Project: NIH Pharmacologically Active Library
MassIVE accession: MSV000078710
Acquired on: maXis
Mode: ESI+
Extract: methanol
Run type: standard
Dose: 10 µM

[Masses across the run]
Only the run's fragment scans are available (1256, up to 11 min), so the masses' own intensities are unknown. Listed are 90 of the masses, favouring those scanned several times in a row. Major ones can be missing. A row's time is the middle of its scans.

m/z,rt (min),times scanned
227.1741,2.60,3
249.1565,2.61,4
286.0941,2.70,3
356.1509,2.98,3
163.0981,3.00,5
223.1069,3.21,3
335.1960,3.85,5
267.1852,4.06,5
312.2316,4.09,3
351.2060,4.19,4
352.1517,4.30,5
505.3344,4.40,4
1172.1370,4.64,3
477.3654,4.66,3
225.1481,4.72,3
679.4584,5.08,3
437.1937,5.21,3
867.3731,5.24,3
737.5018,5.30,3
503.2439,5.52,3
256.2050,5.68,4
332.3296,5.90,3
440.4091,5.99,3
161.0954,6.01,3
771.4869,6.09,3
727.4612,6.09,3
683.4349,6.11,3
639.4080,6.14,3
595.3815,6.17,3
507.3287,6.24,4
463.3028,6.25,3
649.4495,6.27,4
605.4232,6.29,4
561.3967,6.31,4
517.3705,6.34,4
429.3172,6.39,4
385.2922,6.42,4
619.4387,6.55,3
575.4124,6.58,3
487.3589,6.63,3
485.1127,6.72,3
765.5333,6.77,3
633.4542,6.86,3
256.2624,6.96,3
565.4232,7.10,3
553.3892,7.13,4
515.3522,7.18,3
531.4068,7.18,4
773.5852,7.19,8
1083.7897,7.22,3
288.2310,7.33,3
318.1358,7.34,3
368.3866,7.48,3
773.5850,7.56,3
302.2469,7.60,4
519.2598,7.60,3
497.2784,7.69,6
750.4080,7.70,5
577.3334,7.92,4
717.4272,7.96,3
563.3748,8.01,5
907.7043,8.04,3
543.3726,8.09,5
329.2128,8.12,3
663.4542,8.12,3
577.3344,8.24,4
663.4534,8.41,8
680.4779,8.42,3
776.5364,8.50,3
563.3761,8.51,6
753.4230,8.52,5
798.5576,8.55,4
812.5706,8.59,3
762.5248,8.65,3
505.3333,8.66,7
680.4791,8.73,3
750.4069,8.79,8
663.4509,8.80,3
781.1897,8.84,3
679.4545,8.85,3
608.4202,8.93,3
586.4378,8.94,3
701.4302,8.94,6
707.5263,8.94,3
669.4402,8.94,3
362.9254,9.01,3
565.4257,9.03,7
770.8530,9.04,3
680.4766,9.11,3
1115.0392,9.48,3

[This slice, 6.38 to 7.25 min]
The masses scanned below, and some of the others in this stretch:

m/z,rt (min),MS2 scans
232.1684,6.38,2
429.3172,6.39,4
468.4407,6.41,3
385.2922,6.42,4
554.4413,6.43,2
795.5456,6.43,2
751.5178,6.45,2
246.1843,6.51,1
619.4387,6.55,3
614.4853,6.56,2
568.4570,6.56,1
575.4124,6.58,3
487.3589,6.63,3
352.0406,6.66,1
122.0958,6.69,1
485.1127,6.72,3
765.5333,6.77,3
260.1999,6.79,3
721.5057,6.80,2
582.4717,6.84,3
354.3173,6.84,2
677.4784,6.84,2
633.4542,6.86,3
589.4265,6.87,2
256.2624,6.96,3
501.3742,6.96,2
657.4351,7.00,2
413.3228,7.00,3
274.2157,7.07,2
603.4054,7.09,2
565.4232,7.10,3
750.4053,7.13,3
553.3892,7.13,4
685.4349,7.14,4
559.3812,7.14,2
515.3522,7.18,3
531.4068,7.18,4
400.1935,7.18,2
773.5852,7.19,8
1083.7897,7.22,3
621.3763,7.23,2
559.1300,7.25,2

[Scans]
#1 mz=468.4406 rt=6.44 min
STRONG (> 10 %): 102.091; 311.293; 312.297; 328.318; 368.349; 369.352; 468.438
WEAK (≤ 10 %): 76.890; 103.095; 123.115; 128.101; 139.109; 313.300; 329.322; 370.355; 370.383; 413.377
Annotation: Tentatively CCCCCCCCCCCCCCCCCC(=O)OCCN1C(C)(C)CC(O)CC1(C)C or a related isomer (C29H57NO3, [M+H]+). Estimated probability 0.65.
Annotated peaks:
- 102.091: C5H12NO+
- 311.293: C20H39O2+
- 328.318: C20H42NO2+
- 368.349: C23H46NO2+
- 468.438: precursor

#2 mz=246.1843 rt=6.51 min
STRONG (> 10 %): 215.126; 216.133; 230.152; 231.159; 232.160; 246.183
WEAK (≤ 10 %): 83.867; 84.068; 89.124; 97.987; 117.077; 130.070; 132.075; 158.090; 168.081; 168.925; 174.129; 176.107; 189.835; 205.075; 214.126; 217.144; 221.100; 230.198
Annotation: Best ion formula, uncertain: C16H24NO+. This scan alone may not settle the call. Estimated probability 0.69.
Annotated peaks:
- 174.129: C12H16N+ (C4H8O lost)
- 176.107: C11H14NO+ (C5H10 lost)
- 230.152: C15H20NO+ (CH4 lost)
- 246.183: precursor

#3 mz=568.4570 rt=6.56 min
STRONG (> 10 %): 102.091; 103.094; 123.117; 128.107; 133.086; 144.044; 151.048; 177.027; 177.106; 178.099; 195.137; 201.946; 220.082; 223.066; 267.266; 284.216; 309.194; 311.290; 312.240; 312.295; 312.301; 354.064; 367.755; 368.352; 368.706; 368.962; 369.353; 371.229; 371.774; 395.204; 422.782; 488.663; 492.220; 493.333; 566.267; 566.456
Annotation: Ion C33H62NO6+, likely [M+H]+ of C33H61NO6; structure open. This scan alone may not settle the call. Estimated probability 0.75.
Annotated peaks:
- 102.091: C5H12NO+
- 123.117: C9H15+
- 128.107: C7H14NO+
- 144.044: C9H6NO+
- 195.137: C12H19O2+
- 220.082: C8H14NO6+
- 267.266: C18H35O+
- 311.290: C20H39O2+
- 368.352: C23H46NO2+
Chance of each structure for C33H61NO6 [M+H]+:
- CCCCCCCCCCCCCCCCCC(=O)OCCN1C(C)(C)CC(OC(=O)CCC(=O)O)CC1(C)C (in silico): 0.16
- none of these: 0.84

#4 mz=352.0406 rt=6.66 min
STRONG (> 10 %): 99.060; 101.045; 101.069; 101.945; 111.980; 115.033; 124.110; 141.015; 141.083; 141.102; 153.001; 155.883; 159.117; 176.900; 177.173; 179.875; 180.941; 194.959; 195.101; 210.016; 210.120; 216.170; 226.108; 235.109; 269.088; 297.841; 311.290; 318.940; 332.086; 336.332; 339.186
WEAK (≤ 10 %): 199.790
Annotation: Ion formula C14H14N3O4S2+; adduct and structure open. Much of the strong signal is not assigned to this ion.

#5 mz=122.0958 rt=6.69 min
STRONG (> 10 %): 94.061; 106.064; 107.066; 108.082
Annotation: Tentatively N,N-Dimethylaniline, CN(C)c1ccccc1 or a related isomer (C8H11N, [M+H]+). Estimated probability 0.53.
Annotated peaks:
- 106.064: C7H8N+ (CH4 lost)
- 108.082: C7H10N+ (CH2 lost)
Chance of each structure for C8H11N [M+H]+:
- N,N-Dimethylaniline, CN(C)c1ccccc1: 0.48
- none of these: 0.52

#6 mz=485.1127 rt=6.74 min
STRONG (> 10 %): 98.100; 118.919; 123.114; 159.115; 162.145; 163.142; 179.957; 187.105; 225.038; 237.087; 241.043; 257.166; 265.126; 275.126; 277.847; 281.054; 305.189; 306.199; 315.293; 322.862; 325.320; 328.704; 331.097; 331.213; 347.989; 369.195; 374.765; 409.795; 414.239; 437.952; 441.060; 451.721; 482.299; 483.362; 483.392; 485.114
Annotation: Best ion formula, uncertain: C23H21F3N2NaO3S+. This ion alone may not settle the call. Much of the strong signal is not assigned to this ion.

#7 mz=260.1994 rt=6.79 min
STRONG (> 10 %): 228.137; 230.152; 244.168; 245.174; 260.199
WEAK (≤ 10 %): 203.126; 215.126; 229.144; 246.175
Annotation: Ion C17H26NO+, likely [M+H]+ of C17H25NO; structure open. Estimated probability 0.82.
Annotated peaks:
- 230.152: C15H20NO+ (C2H6 lost)
- 244.168: C16H22NO+ (CH4 lost)

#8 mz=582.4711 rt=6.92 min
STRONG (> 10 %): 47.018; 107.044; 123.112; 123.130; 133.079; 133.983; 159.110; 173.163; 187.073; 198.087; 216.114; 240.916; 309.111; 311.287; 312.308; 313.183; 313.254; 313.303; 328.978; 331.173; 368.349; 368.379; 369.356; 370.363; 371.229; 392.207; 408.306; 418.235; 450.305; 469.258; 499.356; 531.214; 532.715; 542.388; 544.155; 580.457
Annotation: Best ion formula, uncertain: C34H64NO6+. This scan alone may not settle the call. Much of the strong signal is not assigned to this ion.

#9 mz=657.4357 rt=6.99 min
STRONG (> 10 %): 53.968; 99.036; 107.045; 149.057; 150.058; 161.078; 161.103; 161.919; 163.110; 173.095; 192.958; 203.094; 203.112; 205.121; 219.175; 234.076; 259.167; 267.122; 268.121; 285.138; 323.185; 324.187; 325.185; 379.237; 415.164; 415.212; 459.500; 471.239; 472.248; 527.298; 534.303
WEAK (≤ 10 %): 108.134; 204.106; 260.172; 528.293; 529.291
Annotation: Best ion formula, uncertain: C39H61O8+. This scan alone may not settle the call. Estimated probability 0.70.
Annotated peaks:
- 163.110: C11H15O+
- 173.095: C12H13O+
- 205.121: C13H17O2+
- 219.175: C15H23O+
- 259.167: C17H23O2+
- 267.122: C14H19O5+
- 323.185: C18H27O5+
- 325.185: C14H29O8+
- 415.212: C24H31O6+
- 471.239: C27H35O7+
- 527.298: C31H43O7+
Chance of each structure for C39H60O8 [M+H]+:
- CC(C)(C)c1cc(CCC(=O)OCC(CO)(CO)COC(=O)CCc2cc(C(C)(C)C)c(O)c(C(C)(C)C)c2)cc(C(C)(C)C)c1O: 0.24
- CC(C)(C)c1cc(CCC(=O)OCC(C)(COC(=O)CCc2cc(C(C)(C)C)c(O)c(C(C)(C)C)c2)C(O)O)cc(C(C)(C)C)c1O: 0.11
- CC(C)(C)c1cc(CCC(=O)OCOCCCOCOC(=O)CCc2cc(C(C)(C)C)c(O)c(C(C)(C)C)c2)cc(C(C)(C)C)c1O: 0.03
- none of these: 0.62

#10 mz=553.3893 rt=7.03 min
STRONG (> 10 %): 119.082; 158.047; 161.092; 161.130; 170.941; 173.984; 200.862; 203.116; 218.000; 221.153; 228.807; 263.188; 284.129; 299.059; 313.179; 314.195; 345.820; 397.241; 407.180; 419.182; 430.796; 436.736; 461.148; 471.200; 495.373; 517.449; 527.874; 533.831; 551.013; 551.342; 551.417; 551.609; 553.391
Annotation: Best ion formula, uncertain: C33H54NaO5+. This scan alone may not settle the call.

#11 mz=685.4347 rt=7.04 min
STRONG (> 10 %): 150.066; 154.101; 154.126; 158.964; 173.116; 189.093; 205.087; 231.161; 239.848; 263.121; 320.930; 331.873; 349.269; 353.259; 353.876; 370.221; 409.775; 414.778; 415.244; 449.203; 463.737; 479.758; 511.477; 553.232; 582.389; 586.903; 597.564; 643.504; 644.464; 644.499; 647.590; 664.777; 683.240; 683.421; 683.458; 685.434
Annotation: Ion formula C42H63NaO4P+; adduct and structure open. This ion alone may not settle the call. Much of the strong signal is not assigned to this ion.

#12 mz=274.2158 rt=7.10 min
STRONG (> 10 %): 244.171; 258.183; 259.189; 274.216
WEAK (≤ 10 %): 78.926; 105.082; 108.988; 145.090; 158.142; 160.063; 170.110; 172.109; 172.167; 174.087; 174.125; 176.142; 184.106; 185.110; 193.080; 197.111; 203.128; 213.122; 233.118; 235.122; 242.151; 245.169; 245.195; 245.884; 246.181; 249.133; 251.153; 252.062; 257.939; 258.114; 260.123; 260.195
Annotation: Ion C18H28NO+, likely [M+H]+ of C18H27NO; structure open. This scan alone may not settle the call. Estimated probability 0.80.
Annotated peaks:
- 174.125: C12H16N+
- 176.142: C12H18N+ (C6H10O lost)
- 244.171: C16H22NO+ (C2H6 lost)
- 258.183: C17H24NO+ (CH4 lost)
- 274.216: precursor
Chance of each structure for C18H27NO [M+H]+:
- 5,7-ditert-butyl-2-propan-2-yl-1,3-benzoxazole, CC(C)c1nc2cc(C(C)(C)C)cc(C(C)(C)C)c2o1: 0.22
- CC(C)(C)c1cc(C2=NCCC2)cc(C(C)(C)C)c1O (in silico): 0.10
- 4,7-ditert-butyl-5-propan-2-ylfuro[2,3-c]pyridine, CC(C)c1nc(C(C)(C)C)c2occc2c1C(C)(C)C: 0.03
- none of these: 0.65

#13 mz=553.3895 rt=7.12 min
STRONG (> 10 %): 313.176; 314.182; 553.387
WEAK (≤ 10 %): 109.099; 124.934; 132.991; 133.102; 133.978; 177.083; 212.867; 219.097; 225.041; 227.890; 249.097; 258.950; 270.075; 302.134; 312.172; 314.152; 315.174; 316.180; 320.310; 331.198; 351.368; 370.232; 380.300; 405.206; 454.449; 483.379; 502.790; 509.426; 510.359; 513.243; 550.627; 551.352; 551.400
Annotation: Tentatively vitamin e succinate, Cc1c(C)c2c(c(C)c1OC(=O)CCC(=O)O)CCC(C)(CCCC(C)CCCC(C)CCCC(C)C)O2 or a related isomer (C33H54O5, [M+Na]+). This scan alone may not settle the call. Estimated probability 0.57.
Annotated peaks:
- 133.102: C10H13+
- 219.097: C11H16NaO3+
- 553.387: precursor

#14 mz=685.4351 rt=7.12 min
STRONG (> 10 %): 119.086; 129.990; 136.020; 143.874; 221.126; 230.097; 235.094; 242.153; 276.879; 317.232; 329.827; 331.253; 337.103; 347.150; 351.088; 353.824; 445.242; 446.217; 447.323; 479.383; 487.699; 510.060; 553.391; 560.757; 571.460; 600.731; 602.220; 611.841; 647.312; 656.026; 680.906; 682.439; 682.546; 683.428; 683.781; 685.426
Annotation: Best ion formula, uncertain: C42H63NaO4P+. This ion alone may not settle the call. Much of the strong signal is not assigned to this ion.

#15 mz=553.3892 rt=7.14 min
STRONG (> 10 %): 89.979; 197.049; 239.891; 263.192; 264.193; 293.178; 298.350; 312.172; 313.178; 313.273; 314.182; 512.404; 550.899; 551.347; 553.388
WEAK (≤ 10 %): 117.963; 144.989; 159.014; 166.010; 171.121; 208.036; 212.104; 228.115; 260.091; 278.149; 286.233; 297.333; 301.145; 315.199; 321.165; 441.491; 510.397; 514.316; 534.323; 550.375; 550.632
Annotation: Tentatively vitamin e succinate, Cc1c(C)c2c(c(C)c1OC(=O)CCC(=O)O)CCC(C)(CCCC(C)CCCC(C)CCCC(C)C)O2 or a related isomer (C33H54O5, [M+Na]+). This scan alone may not settle the call. Estimated probability 0.56.
Annotated peaks:
- 301.145: C18H21O4+
- 313.273: C19H37O3+
- 553.388: precursor

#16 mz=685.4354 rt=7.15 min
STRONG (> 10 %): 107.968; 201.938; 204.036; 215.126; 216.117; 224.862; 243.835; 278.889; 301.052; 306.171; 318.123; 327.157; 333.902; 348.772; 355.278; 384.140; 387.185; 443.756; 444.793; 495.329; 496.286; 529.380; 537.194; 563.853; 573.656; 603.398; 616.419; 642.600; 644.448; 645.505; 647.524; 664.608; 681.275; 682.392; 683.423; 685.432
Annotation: Ion formula C42H63NaO4P+; adduct and structure open. This ion alone may not settle the call.

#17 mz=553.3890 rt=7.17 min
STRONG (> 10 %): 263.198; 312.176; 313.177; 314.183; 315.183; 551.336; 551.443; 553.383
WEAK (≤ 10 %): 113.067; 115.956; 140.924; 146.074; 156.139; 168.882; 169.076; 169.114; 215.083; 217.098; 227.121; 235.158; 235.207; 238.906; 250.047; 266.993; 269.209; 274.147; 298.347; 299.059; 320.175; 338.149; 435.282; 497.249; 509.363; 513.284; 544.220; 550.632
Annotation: Tentatively vitamin e succinate, Cc1c(C)c2c(c(C)c1OC(=O)CCC(=O)O)CCC(C)(CCCC(C)CCCC(C)CCCC(C)C)O2 or a related isomer (C33H54O5, [M+Na]+). This scan alone may not settle the call. Estimated probability 0.55.
Annotated peaks:
- 235.207: C16H27O+
- 435.282: C27H40NaO3+
- 553.383: precursor

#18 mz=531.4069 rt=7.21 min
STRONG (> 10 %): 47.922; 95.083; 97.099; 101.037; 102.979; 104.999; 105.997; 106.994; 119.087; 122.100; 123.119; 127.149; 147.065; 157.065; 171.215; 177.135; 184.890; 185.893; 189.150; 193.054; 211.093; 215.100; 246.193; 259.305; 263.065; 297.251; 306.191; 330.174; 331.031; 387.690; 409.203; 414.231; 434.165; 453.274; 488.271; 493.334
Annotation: Elutes with scan 13, and the two masses fit one molecule, C33H54O5, as [M+Na]+ there and [M+H]+ here. Going by this scan only: Likely Didodecyl 3,3'-sulphinylbispropionate, CCCCCCCCCCCCOC(=O)CC[S+]([O-])CCC(=O)OCCCCCCCCCCCC or a close isomer (C30H58O5S, [M+H]+). Much of the strong signal is not assigned to this ion.

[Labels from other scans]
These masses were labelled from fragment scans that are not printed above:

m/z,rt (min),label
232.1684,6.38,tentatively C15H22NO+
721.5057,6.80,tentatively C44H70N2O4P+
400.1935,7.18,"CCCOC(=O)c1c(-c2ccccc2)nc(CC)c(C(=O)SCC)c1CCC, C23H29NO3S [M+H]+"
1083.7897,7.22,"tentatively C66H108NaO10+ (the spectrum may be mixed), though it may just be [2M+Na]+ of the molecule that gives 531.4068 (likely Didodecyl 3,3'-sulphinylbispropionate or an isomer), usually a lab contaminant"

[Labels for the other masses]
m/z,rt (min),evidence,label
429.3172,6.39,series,"likely an ethoxylated polymer, one of a series 44.026 Da apart in neutral mass"
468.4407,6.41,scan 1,"tentatively CCCCCCCCCCCCCCCCCC(=O)OCCN1C(C)(C)CC(O)CC1(C)C or an isomer, C29H57NO3 [M+H]+, usually a lab contaminant"
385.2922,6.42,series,"likely an ethoxylated polymer, one of a series 44.026 Da apart in neutral mass"
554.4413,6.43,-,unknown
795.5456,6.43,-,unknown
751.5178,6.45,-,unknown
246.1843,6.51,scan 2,tentatively C16H24NO+
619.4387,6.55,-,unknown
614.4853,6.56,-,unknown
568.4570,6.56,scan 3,probably C33H61NO6 [M+H]+
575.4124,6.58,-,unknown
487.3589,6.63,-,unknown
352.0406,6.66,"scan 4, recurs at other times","probably C14H14N3O4S2+ (the spectrum may be mixed) (perhaps background, or a peak's tail)"
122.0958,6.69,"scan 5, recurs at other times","tentatively N,N-Dimethylaniline or an isomer, C8H11N [M+H]+, usually a lab contaminant (perhaps background, or a peak's tail)"
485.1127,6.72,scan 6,tentatively C23H21F3N2NaO3S+ (the spectrum may be mixed)
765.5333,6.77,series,"likely an ethoxylated polymer, one of a series 44.026 Da apart in neutral mass"
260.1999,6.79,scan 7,probably C17H25NO [M+H]+
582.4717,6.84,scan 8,tentatively C34H64NO6+ (the spectrum may be mixed)
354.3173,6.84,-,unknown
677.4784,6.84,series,"likely an ethoxylated polymer, one of a series 44.026 Da apart in neutral mass"
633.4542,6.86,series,"likely an ethoxylated polymer, one of a series 44.026 Da apart in neutral mass"
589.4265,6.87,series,"likely an ethoxylated polymer, one of a series 44.026 Da apart in neutral mass"
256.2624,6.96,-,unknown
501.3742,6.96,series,"likely an ethoxylated polymer, one of a series 44.026 Da apart in neutral mass"
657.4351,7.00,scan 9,tentatively C39H61O8+
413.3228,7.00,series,"likely an ethoxylated polymer, one of a series 44.026 Da apart in neutral mass"
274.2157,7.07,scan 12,probably C18H27NO [M+H]+
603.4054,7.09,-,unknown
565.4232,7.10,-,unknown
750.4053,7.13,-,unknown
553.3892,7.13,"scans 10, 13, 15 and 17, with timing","tentatively vitamin e succinate or an isomer, C33H54O5 [M+Na]+, though it may just be [M+Na]+ of the molecule that gives 531.4068 (likely Didodecyl 3,3'-sulphinylbispropionate or an isomer), usually a lab contaminant"
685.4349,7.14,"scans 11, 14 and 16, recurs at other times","probably C42H63NaO4P+ (the spectrum may be mixed) (perhaps background, or a peak's tail)"
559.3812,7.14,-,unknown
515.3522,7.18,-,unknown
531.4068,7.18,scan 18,"likely Didodecyl 3,3'-sulphinylbispropionate or an isomer, C30H58O5S [M+H]+ (the spectrum may be mixed), usually a lab contaminant"
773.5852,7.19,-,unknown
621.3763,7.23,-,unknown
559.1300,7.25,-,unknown